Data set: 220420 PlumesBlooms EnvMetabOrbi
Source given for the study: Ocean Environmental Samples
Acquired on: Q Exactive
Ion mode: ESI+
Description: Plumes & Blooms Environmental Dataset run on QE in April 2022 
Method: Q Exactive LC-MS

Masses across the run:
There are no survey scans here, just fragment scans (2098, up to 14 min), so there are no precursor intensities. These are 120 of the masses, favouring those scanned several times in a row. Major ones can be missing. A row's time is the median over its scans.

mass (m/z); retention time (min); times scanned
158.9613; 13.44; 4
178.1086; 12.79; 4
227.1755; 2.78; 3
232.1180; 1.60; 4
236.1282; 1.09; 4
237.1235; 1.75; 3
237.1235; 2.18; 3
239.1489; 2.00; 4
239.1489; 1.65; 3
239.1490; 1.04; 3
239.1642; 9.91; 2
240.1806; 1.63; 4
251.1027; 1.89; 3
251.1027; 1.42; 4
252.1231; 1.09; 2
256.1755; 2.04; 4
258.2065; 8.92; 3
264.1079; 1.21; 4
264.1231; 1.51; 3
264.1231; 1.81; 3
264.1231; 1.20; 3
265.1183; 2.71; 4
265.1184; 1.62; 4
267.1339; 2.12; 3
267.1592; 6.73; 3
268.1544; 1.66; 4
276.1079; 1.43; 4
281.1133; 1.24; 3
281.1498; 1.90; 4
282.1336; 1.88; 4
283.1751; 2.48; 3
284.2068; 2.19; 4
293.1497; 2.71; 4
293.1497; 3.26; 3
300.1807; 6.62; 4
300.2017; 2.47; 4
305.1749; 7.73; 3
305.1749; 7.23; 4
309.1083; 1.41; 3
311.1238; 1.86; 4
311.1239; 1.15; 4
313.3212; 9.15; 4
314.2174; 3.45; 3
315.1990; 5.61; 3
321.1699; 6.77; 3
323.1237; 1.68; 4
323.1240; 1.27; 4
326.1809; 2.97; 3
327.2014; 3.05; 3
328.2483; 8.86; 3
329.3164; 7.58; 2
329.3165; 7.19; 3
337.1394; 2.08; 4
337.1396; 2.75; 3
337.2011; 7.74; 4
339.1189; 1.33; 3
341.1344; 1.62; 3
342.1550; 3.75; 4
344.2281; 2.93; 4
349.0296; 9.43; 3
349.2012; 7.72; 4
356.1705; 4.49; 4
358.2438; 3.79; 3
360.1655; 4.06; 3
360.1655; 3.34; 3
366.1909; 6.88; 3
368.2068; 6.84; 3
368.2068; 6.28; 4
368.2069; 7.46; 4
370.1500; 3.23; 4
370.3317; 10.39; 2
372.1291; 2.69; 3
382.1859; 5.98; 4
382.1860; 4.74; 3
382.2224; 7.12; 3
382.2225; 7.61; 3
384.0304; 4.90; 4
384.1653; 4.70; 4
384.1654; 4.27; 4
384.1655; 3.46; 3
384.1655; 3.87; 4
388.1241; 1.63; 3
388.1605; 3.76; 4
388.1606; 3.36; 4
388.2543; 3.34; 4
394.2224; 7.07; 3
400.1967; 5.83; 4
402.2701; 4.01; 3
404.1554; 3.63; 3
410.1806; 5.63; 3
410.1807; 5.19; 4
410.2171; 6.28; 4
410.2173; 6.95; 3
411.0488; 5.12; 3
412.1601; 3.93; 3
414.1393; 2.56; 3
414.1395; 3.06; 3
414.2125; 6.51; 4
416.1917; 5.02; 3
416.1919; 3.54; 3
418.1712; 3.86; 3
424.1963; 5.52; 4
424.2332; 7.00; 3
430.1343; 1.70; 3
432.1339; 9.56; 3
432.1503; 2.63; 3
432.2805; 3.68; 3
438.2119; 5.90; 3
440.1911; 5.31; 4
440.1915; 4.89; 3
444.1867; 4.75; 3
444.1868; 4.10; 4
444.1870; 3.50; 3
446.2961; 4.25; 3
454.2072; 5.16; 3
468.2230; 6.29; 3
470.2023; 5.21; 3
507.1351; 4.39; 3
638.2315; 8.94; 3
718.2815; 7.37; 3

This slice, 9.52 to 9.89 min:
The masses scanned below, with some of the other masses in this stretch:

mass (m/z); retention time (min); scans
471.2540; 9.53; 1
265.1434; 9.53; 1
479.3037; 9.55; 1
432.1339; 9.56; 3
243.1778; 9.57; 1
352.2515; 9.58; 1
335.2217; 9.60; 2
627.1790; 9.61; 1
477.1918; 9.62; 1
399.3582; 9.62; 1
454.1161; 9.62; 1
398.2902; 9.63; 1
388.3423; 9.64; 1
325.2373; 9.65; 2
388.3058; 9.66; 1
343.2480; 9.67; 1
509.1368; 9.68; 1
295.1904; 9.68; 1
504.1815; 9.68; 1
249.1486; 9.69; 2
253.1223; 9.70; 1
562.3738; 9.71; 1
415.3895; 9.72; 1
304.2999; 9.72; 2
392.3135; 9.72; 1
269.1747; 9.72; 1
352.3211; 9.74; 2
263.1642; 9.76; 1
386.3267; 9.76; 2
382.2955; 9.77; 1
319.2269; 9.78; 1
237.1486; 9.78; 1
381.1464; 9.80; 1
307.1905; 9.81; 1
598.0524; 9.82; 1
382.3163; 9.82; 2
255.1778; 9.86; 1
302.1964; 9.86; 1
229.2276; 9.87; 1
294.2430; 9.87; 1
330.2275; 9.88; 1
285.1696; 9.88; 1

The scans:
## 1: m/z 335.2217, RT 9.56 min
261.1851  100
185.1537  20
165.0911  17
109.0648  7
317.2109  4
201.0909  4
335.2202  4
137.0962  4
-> C20H31O4+; most likely C20H30O4 as [M+H]+. No structure assigned. Estimated probability 0.82.
Assigned peaks: m/z 335.2202 C20H31O4+ (precursor); m/z 317.2109 C20H29O3+; m/z 261.1851 C17H25O2+; m/z 185.1537 C11H21O2+; m/z 165.0911 C10H13O2+; m/z 137.0962 C9H13O+; m/z 109.0648 C7H9O+

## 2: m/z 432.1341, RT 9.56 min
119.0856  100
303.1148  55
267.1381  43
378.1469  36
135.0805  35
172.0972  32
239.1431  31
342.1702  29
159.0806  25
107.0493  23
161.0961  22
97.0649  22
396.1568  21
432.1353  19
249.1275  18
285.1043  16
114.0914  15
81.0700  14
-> Ion formula probably C20H28Cl2NO5+. A better scan would help confirm this. Estimated probability 0.79.
Assigned peaks: m/z 432.1353 C20H28Cl2NO5+ (precursor); m/z 396.1568 C20H27ClNO5+; m/z 378.1469 C20H25ClNO4+; m/z 303.1148 C18H20ClO2+; m/z 285.1043 C18H18ClO+; m/z 267.1381 C18H19O2+; m/z 249.1275 C18H17O+; m/z 239.1431 C17H19O+; m/z 172.0972 C8H14NO3+; m/z 161.0961 C11H13O+; m/z 159.0806 C11H11O+; m/z 135.0805 C9H11O+; m/z 119.0856 C9H11+; m/z 114.0914 C6H12NO+; m/z 107.0493 C7H7O+; m/z 97.0649 C6H9O+; m/z 81.0700 C6H9+

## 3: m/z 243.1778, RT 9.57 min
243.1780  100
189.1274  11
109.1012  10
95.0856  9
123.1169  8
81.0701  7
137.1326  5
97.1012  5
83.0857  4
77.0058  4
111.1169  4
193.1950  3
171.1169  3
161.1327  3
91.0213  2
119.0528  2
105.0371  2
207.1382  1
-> C14H27OS+; most likely C14H26OS as [M+H]+. No structure assigned. Estimated probability 0.76.
Assigned peaks: m/z 243.1780 C14H27OS+ (precursor); m/z 193.1950 C14H25+; m/z 161.1327 C12H17+; m/z 137.1326 C10H17+; m/z 123.1169 C9H15+; m/z 119.0528 C5H11OS+; m/z 111.1169 C8H15+; m/z 109.1012 C8H13+; m/z 105.0371 C4H9OS+; m/z 97.1012 C7H13+; m/z 95.0856 C7H11+; m/z 91.0213 C3H7OS+; m/z 83.0857 C6H11+; m/z 81.0701 C6H9+; m/z 77.0058 C2H5OS+

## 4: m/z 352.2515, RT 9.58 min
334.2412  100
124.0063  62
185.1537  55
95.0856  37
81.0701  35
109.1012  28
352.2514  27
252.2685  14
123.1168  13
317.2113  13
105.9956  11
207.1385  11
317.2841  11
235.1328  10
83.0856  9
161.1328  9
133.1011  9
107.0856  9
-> The ion is C17H38NO4S+. Estimated probability 1.00. Likely class: Organic sulfonic acids and derivatives.
Assigned peaks: m/z 352.2514 C17H38NO4S+ (precursor); m/z 334.2412 C17H36NO3S+; m/z 252.2685 C17H34N+; m/z 185.1537 C11H21O2+; m/z 161.1328 C12H17+; m/z 133.1011 C10H13+; m/z 124.0063 C2H6NO3S+; m/z 123.1168 C9H15+; m/z 109.1012 C8H13+; m/z 107.0856 C8H11+; m/z 105.9956 C2H4NO2S+; m/z 95.0856 C7H11+; m/z 83.0856 C6H11+; m/z 81.0701 C6H9+

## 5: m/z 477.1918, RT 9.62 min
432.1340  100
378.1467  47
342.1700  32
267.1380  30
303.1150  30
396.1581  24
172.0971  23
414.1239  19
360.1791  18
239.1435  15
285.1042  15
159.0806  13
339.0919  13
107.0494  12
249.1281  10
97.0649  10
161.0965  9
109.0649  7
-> Mass differences fit C2H7N to 432.1340. Low-mass fragments fit 172.0971 C8H14NO3+, 109.0649 C7H9O+, 107.0494 C7H7O+, 97.0649 C6H9O+.

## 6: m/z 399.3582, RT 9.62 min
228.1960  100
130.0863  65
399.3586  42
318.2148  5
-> C23H47N2O3+; most likely C23H46N2O3 as [M+H]+. No structure assigned. Estimated probability 0.96. Likely class: Carboxylic acids and derivatives.
Assigned peaks: m/z 399.3586 C23H47N2O3+ (precursor); m/z 228.1960 C13H26NO2+; m/z 130.0863 C6H12NO2+

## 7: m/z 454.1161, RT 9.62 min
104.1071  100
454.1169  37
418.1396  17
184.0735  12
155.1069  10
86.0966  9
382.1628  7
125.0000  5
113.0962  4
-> Mass differences fit HCl to 418.1396. Low-mass fragments fit 155.1069 C9H15O2+, 104.1071 C5H14NO+, 86.0966 C5H12N+. Often a marker: 104.1071 (choline); isomers are possible. Candidate ion formulas, none certain: C23H21ClN3O5+ 0.28.

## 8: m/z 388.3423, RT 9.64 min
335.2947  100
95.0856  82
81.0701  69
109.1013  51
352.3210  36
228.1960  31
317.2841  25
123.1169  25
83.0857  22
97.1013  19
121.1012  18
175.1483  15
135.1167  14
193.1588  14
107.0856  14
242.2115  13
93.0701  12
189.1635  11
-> The ion is C22H46NO4+. Estimated probability 0.99. Likely class: Fatty Acyls.
Assigned peaks: m/z 352.3210 C22H42NO2+; m/z 335.2947 C22H39O2+; m/z 317.2841 C22H37O+; m/z 242.2115 C14H28NO2+; m/z 228.1960 C13H26NO2+; m/z 193.1588 C13H21O+; m/z 189.1635 C14H21+; m/z 175.1483 C13H19+; m/z 135.1167 C10H15+; m/z 123.1169 C9H15+; m/z 121.1012 C9H13+; m/z 109.1013 C8H13+; m/z 107.0856 C8H11+; m/z 97.1013 C7H13+; m/z 95.0856 C7H11+; m/z 93.0701 C7H9+; m/z 83.0857 C6H11+; m/z 81.0701 C6H9+

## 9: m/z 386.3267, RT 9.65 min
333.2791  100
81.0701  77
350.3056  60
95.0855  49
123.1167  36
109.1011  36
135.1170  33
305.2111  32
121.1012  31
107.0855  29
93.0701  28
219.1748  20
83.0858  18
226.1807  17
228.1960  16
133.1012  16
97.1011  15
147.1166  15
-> Ion formula probably C22H44NO4+. Estimated probability 0.75.
Assigned peaks: m/z 350.3056 C22H40NO2+; m/z 333.2791 C22H37O2+; m/z 228.1960 C13H26NO2+; m/z 226.1807 C13H24NO2+; m/z 147.1166 C11H15+; m/z 135.1170 C10H15+; m/z 133.1012 C10H13+; m/z 123.1167 C9H15+; m/z 121.1012 C9H13+; m/z 109.1011 C8H13+; m/z 107.0855 C8H11+; m/z 97.1011 C7H13+; m/z 95.0855 C7H11+; m/z 93.0701 C7H9+; m/z 83.0858 C6H11+; m/z 81.0701 C6H9+

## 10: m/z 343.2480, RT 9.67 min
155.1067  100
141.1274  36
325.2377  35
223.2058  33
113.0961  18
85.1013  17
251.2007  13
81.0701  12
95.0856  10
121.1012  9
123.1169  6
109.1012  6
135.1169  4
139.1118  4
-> A weak lead: MG 16:2;O, C19H34O5, [M+H]+. Estimated probability 0.56.
Assigned peaks: m/z 325.2377 C19H33O4+; m/z 251.2007 C16H27O2+; m/z 223.2058 C15H27O+; m/z 155.1067 C9H15O2+; m/z 141.1274 C9H17O+; m/z 139.1118 C9H15O+; m/z 135.1169 C10H15+; m/z 123.1169 C9H15+; m/z 121.1012 C9H13+; m/z 113.0961 C7H13O+; m/z 109.1012 C8H13+; m/z 95.0856 C7H11+; m/z 85.1013 C6H13+; m/z 81.0701 C6H9+

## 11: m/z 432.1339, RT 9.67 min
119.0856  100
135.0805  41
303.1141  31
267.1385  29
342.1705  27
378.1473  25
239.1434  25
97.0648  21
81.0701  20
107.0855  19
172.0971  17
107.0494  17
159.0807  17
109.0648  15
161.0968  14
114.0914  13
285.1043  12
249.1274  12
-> Low-mass fragments fit 172.0971 C8H14NO3+, 135.0805 C9H11O+, 119.0856 C9H11+, 114.0914 C6H12NO+, 109.0648 C7H9O+, 107.0855 C8H11+, 107.0494 C7H7O+, 97.0648 C6H9O+, 81.0701 C6H9+.

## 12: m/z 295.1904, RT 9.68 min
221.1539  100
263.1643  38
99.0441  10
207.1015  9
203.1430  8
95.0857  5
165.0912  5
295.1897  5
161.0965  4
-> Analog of Methyl jasmonate (CCC=CCC1C(=O)CCC1CC(=O)OC); mass difference +70.0419, +C4H6O. Ion C17H27O4+, neutral C17H26O4. The formula is firmer than the structure.
Assigned peaks: m/z 295.1897 C17H27O4+ (precursor); m/z 263.1643 C16H23O3+; m/z 221.1539 C14H21O2+; m/z 207.1015 C12H15O3+; m/z 203.1430 C14H19O+; m/z 165.0912 C10H13O2+; m/z 161.0965 C11H13O+; m/z 95.0857 C7H11+

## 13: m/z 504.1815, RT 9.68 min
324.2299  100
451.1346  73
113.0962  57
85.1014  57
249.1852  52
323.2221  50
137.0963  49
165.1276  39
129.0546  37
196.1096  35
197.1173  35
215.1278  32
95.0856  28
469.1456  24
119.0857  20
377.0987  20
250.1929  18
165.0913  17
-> Mass differences fit H2O + NH3 to 469.1456. Low-mass fragments fit 165.1276 C11H17O+, 165.0913 C10H13O2+, 137.0963 C9H13O+, 129.0546 C6H9O3+, 119.0857 C9H11+, 113.0962 C7H13O+, 95.0856 C7H11+, 85.1014 C6H13+. Candidate ion formulas, none certain: C16H36NNaO13P+ 0.09.

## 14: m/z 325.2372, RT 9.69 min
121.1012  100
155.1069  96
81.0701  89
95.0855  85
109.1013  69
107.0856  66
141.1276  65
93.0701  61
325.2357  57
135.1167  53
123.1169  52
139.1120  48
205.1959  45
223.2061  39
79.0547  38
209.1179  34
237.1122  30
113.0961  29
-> Elutes with scan 10, and the two masses fit one molecule, C19H34O5, as [M+H]+ there and [M+H-H2O]+ here. The ion is then C19H33O4+.
Assigned peaks: m/z 325.2357 C19H33O4+ (precursor); m/z 223.2061 C15H27O+; m/z 209.1179 C12H17O3+; m/z 205.1959 C15H25+; m/z 155.1069 C9H15O2+; m/z 141.1276 C9H17O+; m/z 139.1120 C9H15O+; m/z 135.1167 C10H15+; m/z 123.1169 C9H15+; m/z 121.1012 C9H13+; m/z 113.0961 C7H13O+; m/z 109.1013 C8H13+; m/z 107.0856 C8H11+; m/z 95.0855 C7H11+; m/z 93.0701 C7H9+; m/z 81.0701 C6H9+; m/z 79.0547 C6H7+

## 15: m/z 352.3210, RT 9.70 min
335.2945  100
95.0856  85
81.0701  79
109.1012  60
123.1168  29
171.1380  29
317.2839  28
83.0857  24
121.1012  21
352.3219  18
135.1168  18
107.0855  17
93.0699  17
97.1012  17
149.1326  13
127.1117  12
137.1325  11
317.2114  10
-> The ion is C22H42NO2+. Estimated probability 1.00.
Assigned peaks: m/z 352.3219 C22H42NO2+ (precursor); m/z 335.2945 C22H39O2+; m/z 317.2839 C22H37O+; m/z 171.1380 C10H19O2+; m/z 149.1326 C11H17+; m/z 137.1325 C10H17+; m/z 135.1168 C10H15+; m/z 127.1117 C8H15O+; m/z 123.1168 C9H15+; m/z 121.1012 C9H13+; m/z 109.1012 C8H13+; m/z 107.0855 C8H11+; m/z 97.1012 C7H13+; m/z 95.0856 C7H11+; m/z 93.0699 C7H9+; m/z 83.0857 C6H11+; m/z 81.0701 C6H9+

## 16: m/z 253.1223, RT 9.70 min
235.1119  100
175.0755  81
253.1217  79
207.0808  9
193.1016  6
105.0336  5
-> C17H17O2+; most likely C17H16O2 as [M+H]+. No structure assigned. Estimated probability 0.98.
Assigned peaks: m/z 253.1217 C17H17O2+ (precursor); m/z 235.1119 C17H15O+; m/z 207.0808 C15H11O+; m/z 193.1016 C15H13+; m/z 175.0755 C11H11O2+; m/z 105.0336 C7H5O+

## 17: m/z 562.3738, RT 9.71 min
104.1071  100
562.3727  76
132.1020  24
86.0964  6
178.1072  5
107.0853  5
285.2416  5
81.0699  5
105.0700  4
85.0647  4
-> [M+H]+ of C32H51NO7; a weak lead is LDGCC 22:6, CCC=CCC=CCC=CCC=CCC=CCC=CCCC(=O)OCC(O)COC(OCC[N+](C)(C)C)C(=O)[O-] or something close to it. Estimated probability 0.63.
Assigned peaks: m/z 562.3727 C32H52NO7+ (precursor); m/z 285.2416 C17H33O3+; m/z 178.1072 C7H16NO4+; m/z 132.1020 C6H14NO2+; m/z 107.0853 C8H11+; m/z 105.0700 C8H9+; m/z 104.1071 C5H14NO+; m/z 86.0964 C5H12N+; m/z 85.0647 C5H9O+; m/z 81.0699 C6H9+

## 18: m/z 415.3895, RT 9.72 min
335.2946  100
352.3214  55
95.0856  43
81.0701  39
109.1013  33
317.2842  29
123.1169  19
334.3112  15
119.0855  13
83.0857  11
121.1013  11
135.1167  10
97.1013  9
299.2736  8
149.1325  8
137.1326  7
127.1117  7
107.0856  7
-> Low-mass fragments fit 149.1325 C11H17+, 137.1326 C10H17+, 135.1167 C10H15+, 127.1117 C8H15O+, 123.1169 C9H15+, 121.1013 C9H13+, 119.0855 C9H11+, 109.1013 C8H13+, 107.0856 C8H11+, 97.1013 C7H13+, 95.0856 C7H11+, 83.0857 C6H11+, 81.0701 C6H9+. Candidate ion formulas, none certain: C24H51N2O3+ 0.48.

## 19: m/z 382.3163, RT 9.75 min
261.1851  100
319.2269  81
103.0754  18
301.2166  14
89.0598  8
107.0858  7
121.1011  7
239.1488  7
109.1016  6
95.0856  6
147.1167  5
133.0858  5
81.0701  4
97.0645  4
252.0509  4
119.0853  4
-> The ion is C19H44NO6+. A better scan would help confirm this. Some main peaks are unassigned, so the spectrum may be mixed.

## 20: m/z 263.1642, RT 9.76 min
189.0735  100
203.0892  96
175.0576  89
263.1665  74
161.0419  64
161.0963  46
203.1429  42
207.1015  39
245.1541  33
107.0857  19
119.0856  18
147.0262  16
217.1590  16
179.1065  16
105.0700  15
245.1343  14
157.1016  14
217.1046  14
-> The ion is C16H23O3+. Estimated probability 1.00.
Assigned peaks: m/z 263.1665 C16H23O3+ (precursor); m/z 245.1541 C16H21O2+; m/z 217.1590 C15H21O+; m/z 207.1015 C12H15O3+; m/z 203.1429 C14H19O+; m/z 179.1065 C11H15O2+; m/z 161.0963 C11H13O+; m/z 157.1016 C12H13+; m/z 119.0856 C9H11+; m/z 107.0857 C8H11+; m/z 105.0700 C8H9+

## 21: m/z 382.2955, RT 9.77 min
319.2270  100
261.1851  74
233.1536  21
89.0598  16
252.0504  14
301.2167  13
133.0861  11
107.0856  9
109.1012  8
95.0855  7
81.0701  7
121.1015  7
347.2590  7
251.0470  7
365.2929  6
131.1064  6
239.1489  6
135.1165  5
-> C22H40NO4+; most likely C22H36O4 as [M+NH4]+. No structure assigned. Estimated probability 0.91.
Assigned peaks: m/z 347.2590 C22H35O3+; m/z 319.2270 C20H31O3+; m/z 301.2167 C20H29O2+; m/z 135.1165 C10H15+; m/z 131.1064 C7H15O2+; m/z 121.1015 C9H13+; m/z 109.1012 C8H13+; m/z 107.0856 C8H11+; m/z 95.0855 C7H11+; m/z 81.0701 C6H9+

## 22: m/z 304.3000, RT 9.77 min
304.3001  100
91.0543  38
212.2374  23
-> The ion is C21H38N+. Estimated probability 1.00.
Assigned peaks: m/z 304.3001 C21H38N+ (precursor); m/z 212.2374 C14H30N+; m/z 91.0543 C7H7+

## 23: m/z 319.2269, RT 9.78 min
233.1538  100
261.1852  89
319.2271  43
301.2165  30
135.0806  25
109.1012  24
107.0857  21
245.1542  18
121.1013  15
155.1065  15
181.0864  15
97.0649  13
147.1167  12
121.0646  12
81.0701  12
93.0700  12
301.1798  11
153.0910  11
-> The ion is C20H31O3+. Estimated probability 1.00.
Assigned peaks: m/z 319.2271 C20H31O3+ (precursor); m/z 301.2165 C20H29O2+; m/z 261.1852 C17H25O2+; m/z 245.1542 C16H21O2+; m/z 233.1538 C15H21O2+; m/z 181.0864 C10H13O3+; m/z 155.1065 C9H15O2+; m/z 153.0910 C9H13O2+; m/z 147.1167 C11H15+; m/z 135.0806 C9H11O+; m/z 121.1013 C9H13+; m/z 121.0646 C8H9O+; m/z 109.1012 C8H13+; m/z 107.0857 C8H11+; m/z 97.0649 C6H9O+; m/z 93.0700 C7H9+; m/z 81.0701 C6H9+

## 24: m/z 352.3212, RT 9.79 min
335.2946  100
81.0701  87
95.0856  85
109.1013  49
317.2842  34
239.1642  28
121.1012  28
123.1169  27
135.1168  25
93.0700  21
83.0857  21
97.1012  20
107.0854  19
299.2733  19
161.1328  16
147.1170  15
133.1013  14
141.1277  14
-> C22H42NO2+; most likely C22H38O2 as [M+NH4]+. No structure assigned. Estimated probability 0.76.
Assigned peaks: m/z 335.2946 C22H39O2+; m/z 317.2842 C22H37O+; m/z 299.2733 C22H35+; m/z 161.1328 C12H17+; m/z 147.1170 C11H15+; m/z 141.1277 C9H17O+; m/z 135.1168 C10H15+; m/z 133.1013 C10H13+; m/z 123.1169 C9H15+; m/z 121.1012 C9H13+; m/z 109.1013 C8H13+; m/z 107.0854 C8H11+; m/z 97.1012 C7H13+; m/z 95.0856 C7H11+; m/z 93.0700 C7H9+; m/z 83.0857 C6H11+; m/z 81.0701 C6H9+

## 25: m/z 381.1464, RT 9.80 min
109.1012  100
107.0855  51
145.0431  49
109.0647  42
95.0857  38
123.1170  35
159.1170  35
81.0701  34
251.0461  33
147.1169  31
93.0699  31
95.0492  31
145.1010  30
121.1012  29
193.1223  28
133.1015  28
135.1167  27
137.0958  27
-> Low-mass fragments fit 159.1170 C12H15+, 147.1169 C11H15+, 145.1010 C11H13+, 137.0958 C9H13O+, 135.1167 C10H15+, 133.1015 C10H13+, 123.1170 C9H15+, 121.1012 C9H13+, 109.1012 C8H13+, 109.0647 C7H9O+, 107.0855 C8H11+, 95.0857 C7H11+, 95.0492 C6H7O+, 93.0699 C7H9+, 81.0701 C6H9+.

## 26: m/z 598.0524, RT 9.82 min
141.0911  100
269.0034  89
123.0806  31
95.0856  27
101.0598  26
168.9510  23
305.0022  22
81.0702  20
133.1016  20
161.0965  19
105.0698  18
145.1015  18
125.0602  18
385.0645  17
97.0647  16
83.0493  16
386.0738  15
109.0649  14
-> Low-mass fragments fit 145.1015 C11H13+, 141.0911 C8H13O2+, 133.1016 C10H13+, 125.0602 C7H9O2+, 123.0806 C8H11O+, 109.0649 C7H9O+, 105.0698 C8H9+, 101.0598 C5H9O2+, 97.0647 C6H9O+, 95.0856 C7H11+, 83.0493 C5H7O+, 81.0702 C6H9+.

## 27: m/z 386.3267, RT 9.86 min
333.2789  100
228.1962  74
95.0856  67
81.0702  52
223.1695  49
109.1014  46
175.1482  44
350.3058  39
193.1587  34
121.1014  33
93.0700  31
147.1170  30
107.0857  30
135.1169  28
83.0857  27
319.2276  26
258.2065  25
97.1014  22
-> Ion formula probably C22H44NO4+. Estimated probability 0.75.
Assigned peaks: m/z 350.3058 C22H40NO2+; m/z 333.2789 C22H37O2+; m/z 258.2065 C14H28NO3+; m/z 228.1962 C13H26NO2+; m/z 193.1587 C13H21O+; m/z 175.1482 C13H19+; m/z 147.1170 C11H15+; m/z 135.1169 C10H15+; m/z 121.1014 C9H13+; m/z 109.1014 C8H13+; m/z 107.0857 C8H11+; m/z 97.1014 C7H13+; m/z 95.0856 C7H11+; m/z 93.0700 C7H9+; m/z 83.0857 C6H11+; m/z 81.0702 C6H9+

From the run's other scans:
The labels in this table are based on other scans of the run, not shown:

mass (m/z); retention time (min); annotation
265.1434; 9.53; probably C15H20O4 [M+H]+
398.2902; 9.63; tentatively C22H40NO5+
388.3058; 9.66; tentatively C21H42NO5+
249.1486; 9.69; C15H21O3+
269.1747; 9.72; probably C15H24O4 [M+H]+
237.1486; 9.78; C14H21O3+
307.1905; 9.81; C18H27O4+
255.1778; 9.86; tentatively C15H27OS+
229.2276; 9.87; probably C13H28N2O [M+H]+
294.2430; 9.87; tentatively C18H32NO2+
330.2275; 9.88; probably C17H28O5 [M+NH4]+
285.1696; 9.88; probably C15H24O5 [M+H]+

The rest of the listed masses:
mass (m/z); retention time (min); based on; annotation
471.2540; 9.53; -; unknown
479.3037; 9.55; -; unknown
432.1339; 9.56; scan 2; tentatively C20H28Cl2NO5+
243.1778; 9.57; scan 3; probably C14H26OS [M+H]+
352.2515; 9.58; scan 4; C17H38NO4S+
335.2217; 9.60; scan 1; probably C20H30O4 [M+H]+
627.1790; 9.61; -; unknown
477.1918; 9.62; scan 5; unknown
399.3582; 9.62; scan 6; probably C23H46N2O3 [M+H]+
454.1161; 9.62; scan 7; unknown
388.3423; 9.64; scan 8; C22H46NO4+
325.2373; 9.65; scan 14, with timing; probably [M+H-H2O]+ of the molecule that gives 343.2480 (tentatively MG 16:2;O)
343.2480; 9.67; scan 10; tentatively MG 16:2;O, C19H34O5 [M+H]+
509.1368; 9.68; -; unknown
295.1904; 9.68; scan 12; C17H27O4+
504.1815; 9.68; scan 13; unknown
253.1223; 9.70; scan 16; probably C17H16O2 [M+H]+
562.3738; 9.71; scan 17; tentatively LDGCC 22:6 or an isomer, C32H51NO7 [M+H]+
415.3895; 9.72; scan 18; unknown
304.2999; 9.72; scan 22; C21H38N+
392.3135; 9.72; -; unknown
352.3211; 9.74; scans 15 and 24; probably C22H38O2 [M+NH4]+
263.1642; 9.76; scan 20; C16H23O3+
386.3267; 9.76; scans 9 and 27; tentatively C22H44NO4+
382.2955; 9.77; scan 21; probably C22H36O4 [M+NH4]+
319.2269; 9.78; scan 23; C20H31O3+
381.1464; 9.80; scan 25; unknown
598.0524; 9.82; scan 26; unknown
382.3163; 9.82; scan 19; probably C19H44NO6+ (the spectrum may be mixed)
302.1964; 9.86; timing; probably [M+NH4]+ of the molecule that gives 285.1696 (C15H24O5)

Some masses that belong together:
- At 9.67 min, 2 masses probably come from one molecule, tentatively MG 16:2;O (C19H34O5): 343.2480 [M+H]+ and 325.2373 [M+H-H2O]+.
- At 9.88 min, 2 masses probably come from one molecule, C15H24O5: 285.1696 [M+H]+ and 302.1964 [M+NH4]+.